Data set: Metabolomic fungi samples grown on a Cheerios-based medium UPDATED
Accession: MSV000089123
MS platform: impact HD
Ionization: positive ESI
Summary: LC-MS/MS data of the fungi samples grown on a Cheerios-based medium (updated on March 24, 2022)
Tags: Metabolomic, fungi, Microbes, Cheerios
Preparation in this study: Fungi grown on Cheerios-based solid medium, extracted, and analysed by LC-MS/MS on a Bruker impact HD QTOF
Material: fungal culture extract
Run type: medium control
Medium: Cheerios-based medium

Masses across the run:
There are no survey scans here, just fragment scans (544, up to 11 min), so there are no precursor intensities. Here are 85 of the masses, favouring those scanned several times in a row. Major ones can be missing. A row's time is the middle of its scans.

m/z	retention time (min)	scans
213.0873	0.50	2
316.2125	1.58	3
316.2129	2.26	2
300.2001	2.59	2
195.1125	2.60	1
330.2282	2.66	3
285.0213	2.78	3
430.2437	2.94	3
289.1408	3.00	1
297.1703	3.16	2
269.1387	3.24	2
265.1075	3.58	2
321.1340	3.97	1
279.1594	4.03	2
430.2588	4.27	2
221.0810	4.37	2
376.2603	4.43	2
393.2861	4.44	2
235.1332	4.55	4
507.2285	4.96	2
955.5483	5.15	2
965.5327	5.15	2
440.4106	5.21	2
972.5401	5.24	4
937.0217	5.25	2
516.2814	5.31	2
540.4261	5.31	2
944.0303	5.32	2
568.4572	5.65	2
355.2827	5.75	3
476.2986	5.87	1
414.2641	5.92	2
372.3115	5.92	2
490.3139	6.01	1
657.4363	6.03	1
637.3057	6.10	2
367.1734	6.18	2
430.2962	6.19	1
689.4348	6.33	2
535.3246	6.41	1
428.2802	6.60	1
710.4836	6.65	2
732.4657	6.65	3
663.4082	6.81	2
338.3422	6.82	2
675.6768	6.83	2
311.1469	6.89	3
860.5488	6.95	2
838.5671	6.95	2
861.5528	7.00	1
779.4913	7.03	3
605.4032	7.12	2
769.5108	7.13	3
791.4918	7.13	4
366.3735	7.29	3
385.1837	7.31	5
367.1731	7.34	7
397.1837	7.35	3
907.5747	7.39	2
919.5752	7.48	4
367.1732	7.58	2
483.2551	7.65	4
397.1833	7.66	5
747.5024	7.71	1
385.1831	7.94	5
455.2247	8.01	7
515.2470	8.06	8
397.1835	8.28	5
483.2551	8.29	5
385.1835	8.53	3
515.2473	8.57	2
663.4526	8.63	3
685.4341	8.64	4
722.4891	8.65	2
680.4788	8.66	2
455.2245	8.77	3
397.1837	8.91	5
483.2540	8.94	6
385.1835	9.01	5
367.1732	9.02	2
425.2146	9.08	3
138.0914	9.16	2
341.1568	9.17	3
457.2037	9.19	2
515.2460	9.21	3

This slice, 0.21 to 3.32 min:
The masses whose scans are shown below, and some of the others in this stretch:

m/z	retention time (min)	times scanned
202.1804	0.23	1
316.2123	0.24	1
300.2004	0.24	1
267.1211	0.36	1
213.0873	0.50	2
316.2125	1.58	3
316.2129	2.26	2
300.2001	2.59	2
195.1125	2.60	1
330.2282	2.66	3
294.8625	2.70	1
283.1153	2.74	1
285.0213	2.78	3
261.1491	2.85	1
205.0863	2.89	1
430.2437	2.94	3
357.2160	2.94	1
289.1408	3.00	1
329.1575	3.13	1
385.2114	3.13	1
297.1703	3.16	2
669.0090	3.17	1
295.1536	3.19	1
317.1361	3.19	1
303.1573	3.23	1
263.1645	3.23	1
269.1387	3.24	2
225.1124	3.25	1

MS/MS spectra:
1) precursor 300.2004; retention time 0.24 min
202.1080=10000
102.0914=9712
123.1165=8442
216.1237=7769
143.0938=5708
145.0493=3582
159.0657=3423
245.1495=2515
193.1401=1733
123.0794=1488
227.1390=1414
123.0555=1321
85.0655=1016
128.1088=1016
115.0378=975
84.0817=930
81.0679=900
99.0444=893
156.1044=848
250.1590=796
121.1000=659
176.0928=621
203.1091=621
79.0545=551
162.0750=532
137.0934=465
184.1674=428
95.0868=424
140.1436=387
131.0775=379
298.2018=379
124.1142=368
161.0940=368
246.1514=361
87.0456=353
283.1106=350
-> Reads as magnesium adduct ion (MgC12H31NO4Na+).

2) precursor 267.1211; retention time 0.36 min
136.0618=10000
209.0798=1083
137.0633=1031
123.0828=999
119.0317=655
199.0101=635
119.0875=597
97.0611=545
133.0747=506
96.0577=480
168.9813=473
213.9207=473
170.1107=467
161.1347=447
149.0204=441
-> Ion formula probably C10H15N6O3+.
Peak formulas, by exact mass:
- 136.0618: C5H6N5+
Possible structures for C10H14N6O3 [M+H]+ (probability):
- 2-(aminomethyl)-5-(6-aminopurin-9-yl)oxolane-3,4-diol, NCC1OC(n2cnc3c(N)ncnc32)C(O)C1O: 9%
- 2'-Amino-2'-deoxyadenosine, Nc1ncnc2c1ncn2C1OC(CO)C(O)C1N: 6%
- something else: 85%

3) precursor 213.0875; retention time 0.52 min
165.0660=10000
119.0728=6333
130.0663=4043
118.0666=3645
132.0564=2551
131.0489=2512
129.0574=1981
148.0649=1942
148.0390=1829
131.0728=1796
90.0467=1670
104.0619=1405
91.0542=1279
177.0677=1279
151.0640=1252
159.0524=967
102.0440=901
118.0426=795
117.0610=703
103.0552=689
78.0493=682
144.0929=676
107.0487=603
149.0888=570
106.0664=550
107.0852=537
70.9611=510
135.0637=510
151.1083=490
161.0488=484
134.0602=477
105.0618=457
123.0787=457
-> Likely NC(CO)C(O)c1ccc([N+](=O)[O-])cc1 (C9H12N2O4, [M+H]+).
Peak formulas, by exact mass:
- 165.0660: C8H9N2O2+ (CH4O2 lost)
- 151.0640: C8H9NO2+•
- 148.0390: C8H6NO2+
- 119.0728: C8H9N+•
- 118.0666: C8H8N+ (CH5NO4 lost)
- 107.0852: C8H11+
- 107.0487: C7H7O+
- 106.0664: C7H8N+
- 104.0619: C8H8+•
- 103.0552: C8H7+
- 91.0542: C7H7+ benzyl/tropylium
- 90.0467: C7H6+•
Possible structures for C9H12N2O4 [M+H]+ (probability):
- NC(CO)C(O)c1ccc([N+](=O)[O-])cc1: 76%
- something else: 24%

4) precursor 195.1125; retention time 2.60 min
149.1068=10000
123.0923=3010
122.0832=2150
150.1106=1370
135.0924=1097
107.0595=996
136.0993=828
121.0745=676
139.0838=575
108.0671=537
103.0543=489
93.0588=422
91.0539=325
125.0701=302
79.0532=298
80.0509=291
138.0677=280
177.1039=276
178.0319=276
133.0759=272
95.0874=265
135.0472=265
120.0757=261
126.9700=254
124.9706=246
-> Ion C10H15N2O2+, likely [M+H]+ of C10H14N2O2; structure open.
Peak formulas, by exact mass:
- 149.1068: C9H13N2+ (CH2O2 lost)
- 135.0924: C8H11N2+ (C2H4O2 lost)
- 122.0832: C7H10N2+•
- 107.0595: C6H7N2+ (C4H8O2 lost)
- 103.0543: C8H7+ (C2H8N2O2 lost)

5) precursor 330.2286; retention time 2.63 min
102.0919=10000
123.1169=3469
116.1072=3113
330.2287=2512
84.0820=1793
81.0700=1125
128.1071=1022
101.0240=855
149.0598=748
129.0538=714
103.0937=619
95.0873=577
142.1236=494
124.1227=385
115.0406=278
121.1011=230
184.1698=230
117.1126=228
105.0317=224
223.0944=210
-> Ion C17H32NO5+, likely [M+H]+ of C17H31NO5; structure open.
Peak formulas, by exact mass:
- 330.2287: precursor
- 149.0598: C9H9O2+
- 142.1236: C8H16NO+
- 129.0538: C6H9O3+
- 128.1071: C7H14NO+
- 123.1169: C9H15+
- 116.1072: C6H14NO+
- 102.0919: C5H12NO+
- 101.0240: C4H5O3+
- 84.0820: C5H10N+
- 81.0700: C6H9+
Possible structures for C17H31NO5 [M+H]+ (probability):
- CCOC(=O)CCC(=O)OC1CC(C)(C)N(CCO)C(C)(C)C1 (in silico): 19%
- something else: 81%

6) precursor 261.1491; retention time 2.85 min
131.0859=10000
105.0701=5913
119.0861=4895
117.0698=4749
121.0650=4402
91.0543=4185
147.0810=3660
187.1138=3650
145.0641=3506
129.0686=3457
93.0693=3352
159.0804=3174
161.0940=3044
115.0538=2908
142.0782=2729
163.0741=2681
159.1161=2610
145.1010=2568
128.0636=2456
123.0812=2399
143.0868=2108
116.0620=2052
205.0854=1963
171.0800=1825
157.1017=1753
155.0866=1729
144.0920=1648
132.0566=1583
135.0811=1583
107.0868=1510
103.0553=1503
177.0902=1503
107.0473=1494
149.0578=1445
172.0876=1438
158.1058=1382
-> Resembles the [M+H]+ spectrum of Glechomafuran (Cc1coc2c1CC1OC1(C)CCC1OC1(C)C2, m/z 249.1485); the precursor differs by +C. Ion C16H21O3+, neutral C16H20O3. The formula is firmer than the structure.
Peak formulas, by exact mass:
- 171.0800: C12H11O+ (C4H10O2 lost)
- 159.1161: C12H15+
- 159.0804: C11H11O+
- 157.1017: C12H13+
- 155.0866: C12H11+
- 147.0810: C10H11O+
- 145.1010: C11H13+
- 145.0641: C10H9O+
- 143.0868: C11H11+
- 142.0782: C11H10+•
- 135.0811: C9H11O+
- 131.0859: C10H11+
- 121.0650: C8H9O+
- 119.0861: C9H11+
- 117.0698: C9H9+
- 115.0538: C9H7+
- 107.0868: C8H11+
- 105.0701: C8H9+
- 103.0553: C8H7+
- 93.0693: C7H9+
- 91.0543: C7H7+

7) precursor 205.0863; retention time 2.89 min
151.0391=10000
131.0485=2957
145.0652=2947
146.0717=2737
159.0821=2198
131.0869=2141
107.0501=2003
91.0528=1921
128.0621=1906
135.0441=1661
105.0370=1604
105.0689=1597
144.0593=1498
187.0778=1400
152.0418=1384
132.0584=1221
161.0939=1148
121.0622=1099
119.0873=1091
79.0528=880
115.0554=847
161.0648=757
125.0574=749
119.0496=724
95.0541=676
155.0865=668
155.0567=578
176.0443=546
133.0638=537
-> Composition C12H13O3+; not identified further.
Peak formulas, by exact mass:
- 151.0391: C8H7O3+ (C4H6 lost)
- 146.0717: C10H10O+•
- 145.0652: C10H9O+ (C2H4O2 lost)
- 135.0441: C8H7O2+ (C4H6O lost)
- 132.0584: C9H8O+•
- 131.0869: C10H11+ (C2H2O3 lost)
- 131.0485: C9H7O+ (C3H6O2 lost)
- 128.0621: C10H8+•
- 119.0496: C8H7O+ (C4H6O2 lost)
- 115.0554: C9H7+ (C3H6O3 lost)
- 107.0501: C7H7O+ (C5H6O2 lost)
- 105.0689: C8H9+

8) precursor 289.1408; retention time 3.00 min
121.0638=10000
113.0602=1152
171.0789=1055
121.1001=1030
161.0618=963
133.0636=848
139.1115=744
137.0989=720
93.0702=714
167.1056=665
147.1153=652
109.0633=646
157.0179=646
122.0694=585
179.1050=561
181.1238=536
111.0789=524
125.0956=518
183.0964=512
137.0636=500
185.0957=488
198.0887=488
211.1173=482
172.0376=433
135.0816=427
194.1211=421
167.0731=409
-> Ion formula probably C15H22NaO4+.
Peak formulas, by exact mass:
- 185.0957: C13H13O+
- 181.1238: C11H17O2+
- 179.1050: C9H16NaO2+
- 171.0789: C10H12NaO+
- 167.1056: C8H16NaO2+
- 139.1115: C9H15O+
- 135.0816: C9H11O+
- 133.0636: C7H10NaO+
- 125.0956: C8H13O+
- 121.0638: C6H10NaO+
- 113.0602: C6H9O2+
- 111.0789: C5H12NaO+
- 109.0633: C5H10NaO+
- 93.0702: C7H9+

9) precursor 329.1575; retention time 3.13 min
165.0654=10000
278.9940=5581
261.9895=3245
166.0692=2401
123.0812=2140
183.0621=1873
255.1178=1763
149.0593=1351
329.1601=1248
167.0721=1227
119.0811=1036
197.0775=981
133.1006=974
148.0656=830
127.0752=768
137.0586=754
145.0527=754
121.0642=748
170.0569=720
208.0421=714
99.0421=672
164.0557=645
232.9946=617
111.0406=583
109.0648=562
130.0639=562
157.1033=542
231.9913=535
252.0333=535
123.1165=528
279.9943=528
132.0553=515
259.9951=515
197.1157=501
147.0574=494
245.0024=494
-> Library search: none. Formula: undetermined. By mass alone: 123.1165 C9H15+, 119.0811 C4H11N2O2+.

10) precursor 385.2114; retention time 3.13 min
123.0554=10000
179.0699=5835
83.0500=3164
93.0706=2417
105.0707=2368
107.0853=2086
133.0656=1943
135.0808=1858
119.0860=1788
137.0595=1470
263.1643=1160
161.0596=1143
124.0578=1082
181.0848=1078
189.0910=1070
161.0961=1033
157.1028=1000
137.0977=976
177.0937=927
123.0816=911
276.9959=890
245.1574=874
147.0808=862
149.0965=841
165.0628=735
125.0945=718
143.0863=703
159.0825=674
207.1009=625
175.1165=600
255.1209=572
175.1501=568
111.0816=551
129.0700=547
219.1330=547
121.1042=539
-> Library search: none. Formula: undetermined. By mass alone: 143.0863 C11H11+, 129.0700 C10H9+, 119.0860 C9H11+, 111.0816 C7H11O+, 107.0853 C8H11+, 105.0707 C8H9+, 93.0706 C7H9+, 83.0500 C5H7O+.

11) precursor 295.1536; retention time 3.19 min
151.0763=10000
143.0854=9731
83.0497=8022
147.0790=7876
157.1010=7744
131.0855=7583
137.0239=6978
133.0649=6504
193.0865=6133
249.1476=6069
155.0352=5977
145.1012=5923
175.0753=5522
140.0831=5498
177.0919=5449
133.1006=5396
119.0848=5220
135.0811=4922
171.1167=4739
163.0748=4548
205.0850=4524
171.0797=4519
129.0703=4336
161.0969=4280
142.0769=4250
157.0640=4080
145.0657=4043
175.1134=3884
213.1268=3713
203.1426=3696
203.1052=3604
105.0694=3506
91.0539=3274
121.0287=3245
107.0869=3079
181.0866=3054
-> Ion C16H23O5+, likely [M+H]+ of C16H22O5; structure open.
Peak formulas, by exact mass:
- 249.1476: C15H21O3+ (CH2O2 lost)
- 213.1268: C15H17O+
- 205.0850: C12H13O3+ (C4H10O2 lost)
- 203.1426: C14H19O+ (C2H4O4 lost)
- 193.0865: C11H13O3+
- 181.0866: C10H13O3+
- 177.0919: C11H13O2+
- 175.0753: C11H11O2+
- 171.1167: C13H15+
- 163.0748: C10H11O2+
- 161.0969: C11H13O+
- 157.1010: C12H13+
- 157.0640: C11H9O+
- 155.0352: C7H7O4+
- 151.0763: C9H11O2+
- 145.1012: C11H13+
- 145.0657: C10H9O+
- 143.0854: C11H11+
- 142.0769: C11H10+•
- 137.0239: C7H5O3+
- 135.0811: C9H11O+
- 133.1006: C10H13+
- 133.0649: C9H9O+
- 131.0855: C10H11+
- 129.0703: C10H9+
- 121.0287: C7H5O2+
- 119.0848: C9H11+
- 107.0869: C8H11+
- 105.0694: C8H9+
- 91.0539: C7H7+
- 83.0497: C5H7O+

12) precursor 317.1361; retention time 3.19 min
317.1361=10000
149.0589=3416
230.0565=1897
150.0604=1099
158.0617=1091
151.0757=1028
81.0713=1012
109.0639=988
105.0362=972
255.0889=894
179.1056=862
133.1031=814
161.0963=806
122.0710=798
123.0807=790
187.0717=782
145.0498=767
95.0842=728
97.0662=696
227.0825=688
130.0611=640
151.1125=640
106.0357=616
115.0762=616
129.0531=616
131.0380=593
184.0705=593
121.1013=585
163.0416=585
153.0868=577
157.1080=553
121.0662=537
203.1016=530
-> Ion C16H22NaO5+, likely [M+Na]+ of C16H22O5; structure open. This ion alone may not settle the call.
Peak formulas, by exact mass:
- 317.1361: precursor
- 230.0565: C11H11NaO4+•
- 161.0963: C11H13O+
- 151.1125: C10H15O+
- 151.0757: C9H11O2+
- 149.0589: C9H9O2+
- 145.0498: C6H9O4+
- 129.0531: C4H10NaO3+
- 121.1013: C9H13+
- 121.0662: C8H9O+
- 115.0762: C6H11O2+
- 109.0639: C7H9O+
- 97.0662: C6H9O+
- 81.0713: C6H9+

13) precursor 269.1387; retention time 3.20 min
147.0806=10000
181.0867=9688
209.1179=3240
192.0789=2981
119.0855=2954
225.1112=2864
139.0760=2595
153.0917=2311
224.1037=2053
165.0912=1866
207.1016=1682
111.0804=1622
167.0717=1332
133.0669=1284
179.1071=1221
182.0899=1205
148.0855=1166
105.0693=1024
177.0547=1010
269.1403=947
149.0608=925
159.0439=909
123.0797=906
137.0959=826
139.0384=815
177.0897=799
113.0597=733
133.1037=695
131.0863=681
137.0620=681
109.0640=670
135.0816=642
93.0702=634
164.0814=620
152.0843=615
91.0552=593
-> Composition C14H21O5+; not identified further.
Peak formulas, by exact mass:
- 269.1403: precursor
- 225.1112: C12H17O4+ (C2H4O lost)
- 224.1037: C12H16O4+•
- 209.1179: C12H17O3+ (C2H4O2 lost)
- 207.1016: C12H15O3+ (C2H6O2 lost)
- 192.0789: C11H12O3+•
- 181.0867: C10H13O3+ (C4H8O2 lost)
- 179.1071: C11H15O2+ (C3H6O3 lost)
- 167.0717: C9H11O3+
- 165.0912: C10H13O2+
- 153.0917: C9H13O2+
- 149.0608: C9H9O2+
- 147.0806: C10H11O+
- 139.0760: C8H11O2+
- 139.0384: C7H7O3+
- 137.0959: C9H13O+
- 135.0816: C9H11O+
- 131.0863: C10H11+
- 119.0855: C9H11+
- 113.0597: C6H9O2+
- 111.0804: C7H11O+
- 109.0640: C7H9O+
- 105.0693: C8H9+
- 93.0702: C7H9+
- 91.0552: C7H7+

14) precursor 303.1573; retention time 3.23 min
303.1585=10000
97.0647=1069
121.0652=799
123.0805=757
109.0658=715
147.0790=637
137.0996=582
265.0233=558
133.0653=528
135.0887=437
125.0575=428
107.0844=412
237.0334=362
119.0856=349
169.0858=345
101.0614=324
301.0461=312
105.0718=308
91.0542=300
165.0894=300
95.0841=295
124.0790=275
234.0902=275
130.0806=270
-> Ion formula probably C16H24NaO4+. This scan alone may not settle the call.
Peak formulas, by exact mass:
- 303.1585: precursor
- 169.0858: C9H13O3+
- 165.0894: C8H14NaO2+
- 147.0790: C8H12NaO+
- 133.0653: C9H9O+
- 125.0575: C5H10NaO2+
- 121.0652: C8H9O+
- 119.0856: C9H11+
- 109.0658: C7H9O+
- 97.0647: C6H9O+
- 91.0542: C7H7+

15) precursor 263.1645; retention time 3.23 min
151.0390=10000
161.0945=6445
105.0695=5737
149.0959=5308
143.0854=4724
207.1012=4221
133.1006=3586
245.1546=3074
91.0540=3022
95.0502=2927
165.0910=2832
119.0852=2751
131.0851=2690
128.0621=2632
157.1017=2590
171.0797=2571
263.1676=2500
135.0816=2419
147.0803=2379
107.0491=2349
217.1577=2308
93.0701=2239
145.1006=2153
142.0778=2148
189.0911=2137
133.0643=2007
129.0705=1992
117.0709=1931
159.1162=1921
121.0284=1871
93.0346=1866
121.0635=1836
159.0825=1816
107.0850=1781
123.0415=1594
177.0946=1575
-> Composition C16H23O3+; not identified further.
Peak formulas, by exact mass:
- 263.1676: precursor
- 245.1546: C16H21O2+ (H2O lost)
- 217.1577: C15H21O+ (CH2O2 lost)
- 207.1012: C12H15O3+ (C4H8 lost)
- 189.0911: C12H13O2+ (C4H10O lost)
- 165.0910: C10H13O2+ (C6H10O lost)
- 159.1162: C12H15+
- 157.1017: C12H13+
- 151.0390: C8H7O3+
- 149.0959: C10H13O+
- 147.0803: C10H11O+
- 145.1006: C11H13+
- 143.0854: C11H11+
- 142.0778: C11H10+•
- 135.0816: C9H11O+
- 133.1006: C10H13+
- 133.0643: C9H9O+
- 131.0851: C10H11+
- 129.0705: C10H9+
- 128.0621: C10H8+•
- 121.0284: C7H5O2+
- 119.0852: C9H11+
- 117.0709: C9H9+
- 107.0850: C8H11+
- 107.0491: C7H7O+
- 105.0695: C8H9+
- 95.0502: C6H7O+
- 93.0701: C7H9+
- 93.0346: C6H5O+
- 91.0540: C7H7+

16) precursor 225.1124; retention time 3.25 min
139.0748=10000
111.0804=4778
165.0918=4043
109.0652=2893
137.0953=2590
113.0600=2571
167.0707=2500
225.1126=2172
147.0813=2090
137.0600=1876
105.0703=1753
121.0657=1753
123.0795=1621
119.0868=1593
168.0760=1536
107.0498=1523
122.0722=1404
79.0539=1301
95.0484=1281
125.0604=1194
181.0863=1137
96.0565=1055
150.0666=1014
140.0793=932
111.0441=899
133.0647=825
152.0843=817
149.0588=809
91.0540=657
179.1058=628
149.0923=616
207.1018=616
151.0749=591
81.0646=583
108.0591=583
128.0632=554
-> Composition C12H17O4+; not identified further.
Peak formulas, by exact mass:
- 225.1126: precursor
- 207.1018: C12H15O3+ (H2O lost)
- 181.0863: C10H13O3+ (C2H4O lost)
- 179.1058: C11H15O2+ (CH2O2 lost)
- 167.0707: C9H11O3+ (C3H6O lost)
- 165.0918: C10H13O2+ (C2H4O2 lost)
- 151.0749: C9H11O2+ (C3H6O2 lost)
- 150.0666: C9H10O2+•
- 149.0588: C9H9O2+ (C3H8O2 lost)
- 147.0813: C10H11O+ (C2H6O3 lost)
- 139.0748: C8H11O2+ (C4H6O2 lost)
- 137.0953: C9H13O+ (C3H4O3 lost)
- 133.0647: C9H9O+ (C3H8O3 lost)
- 125.0604: C7H9O2+
- 122.0722: C8H10O+•
- 121.0657: C8H9O+
- 119.0868: C9H11+
- 113.0600: C6H9O2+
- 111.0804: C7H11O+
- 111.0441: C6H7O2+
- 109.0652: C7H9O+
- 107.0498: C7H7O+
- 105.0703: C8H9+
- 95.0484: C6H7O+
- 91.0540: C7H7+
- 79.0539: C6H7+

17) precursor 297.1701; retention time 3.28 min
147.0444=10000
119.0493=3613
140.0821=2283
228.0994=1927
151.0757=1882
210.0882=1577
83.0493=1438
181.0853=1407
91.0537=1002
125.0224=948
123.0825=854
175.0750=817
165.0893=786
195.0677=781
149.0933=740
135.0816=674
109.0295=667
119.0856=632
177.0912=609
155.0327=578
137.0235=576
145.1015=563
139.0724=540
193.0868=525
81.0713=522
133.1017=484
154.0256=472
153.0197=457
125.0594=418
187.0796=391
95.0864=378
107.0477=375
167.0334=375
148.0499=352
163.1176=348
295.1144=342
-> Ion formula probably C16H25O5+.
Peak formulas, by exact mass:
- 228.0994: C11H16O5+•
- 210.0882: C11H14O4+•
- 193.0868: C11H13O3+
- 181.0853: C10H13O3+
- 177.0912: C11H13O2+
- 153.0197: C7H5O4+
- 151.0757: C9H11O2+
- 147.0444: C9H7O2+
- 145.1015: C11H13+
- 137.0235: C7H5O3+
- 135.0816: C9H11O+
- 133.1017: C10H13+
- 125.0594: C7H9O2+
- 125.0224: C6H5O3+
- 119.0856: C9H11+
- 119.0493: C8H7O+
- 109.0295: C6H5O2+
- 91.0537: C7H7+
- 83.0493: C5H7O+
- 81.0713: C6H9+

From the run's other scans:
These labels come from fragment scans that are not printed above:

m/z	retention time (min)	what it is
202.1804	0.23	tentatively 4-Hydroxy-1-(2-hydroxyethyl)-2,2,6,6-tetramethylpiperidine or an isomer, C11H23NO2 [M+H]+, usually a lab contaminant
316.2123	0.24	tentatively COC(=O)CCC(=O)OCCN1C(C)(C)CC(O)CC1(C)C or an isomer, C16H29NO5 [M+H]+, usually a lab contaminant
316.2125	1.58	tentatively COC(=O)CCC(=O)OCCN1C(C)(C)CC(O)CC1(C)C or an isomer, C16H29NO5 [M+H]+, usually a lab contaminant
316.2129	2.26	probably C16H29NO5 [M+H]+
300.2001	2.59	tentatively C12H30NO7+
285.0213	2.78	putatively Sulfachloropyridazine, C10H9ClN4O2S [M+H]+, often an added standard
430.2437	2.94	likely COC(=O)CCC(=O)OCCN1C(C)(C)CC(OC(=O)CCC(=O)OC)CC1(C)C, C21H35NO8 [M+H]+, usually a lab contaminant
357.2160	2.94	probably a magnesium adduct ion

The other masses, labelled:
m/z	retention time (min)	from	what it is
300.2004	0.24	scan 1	probably a magnesium adduct ion
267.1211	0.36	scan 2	tentatively C10H15N6O3+
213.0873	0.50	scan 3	likely NC(CO)C(O)c1ccc([N+](=O)[O-])cc1, C9H12N2O4 [M+H]+
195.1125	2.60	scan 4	probably C10H14N2O2 [M+H]+
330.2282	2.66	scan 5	probably C17H31NO5 [M+H]+
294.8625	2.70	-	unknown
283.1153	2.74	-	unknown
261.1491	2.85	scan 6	probably C16H20O3 [M+H]+
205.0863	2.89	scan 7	C12H13O3+
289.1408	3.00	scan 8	tentatively C15H22NaO4+
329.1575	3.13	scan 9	unknown
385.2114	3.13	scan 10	unknown
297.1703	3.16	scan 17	tentatively C16H25O5+
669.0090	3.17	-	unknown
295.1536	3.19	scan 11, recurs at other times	probably C16H22O5 [M+H]+ (perhaps background, or a peak's tail)
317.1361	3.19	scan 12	probably C16H22O5 [M+Na]+
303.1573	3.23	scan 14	tentatively C16H24NaO4+
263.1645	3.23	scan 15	C16H23O3+
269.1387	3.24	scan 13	C14H21O5+
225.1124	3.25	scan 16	C12H17O4+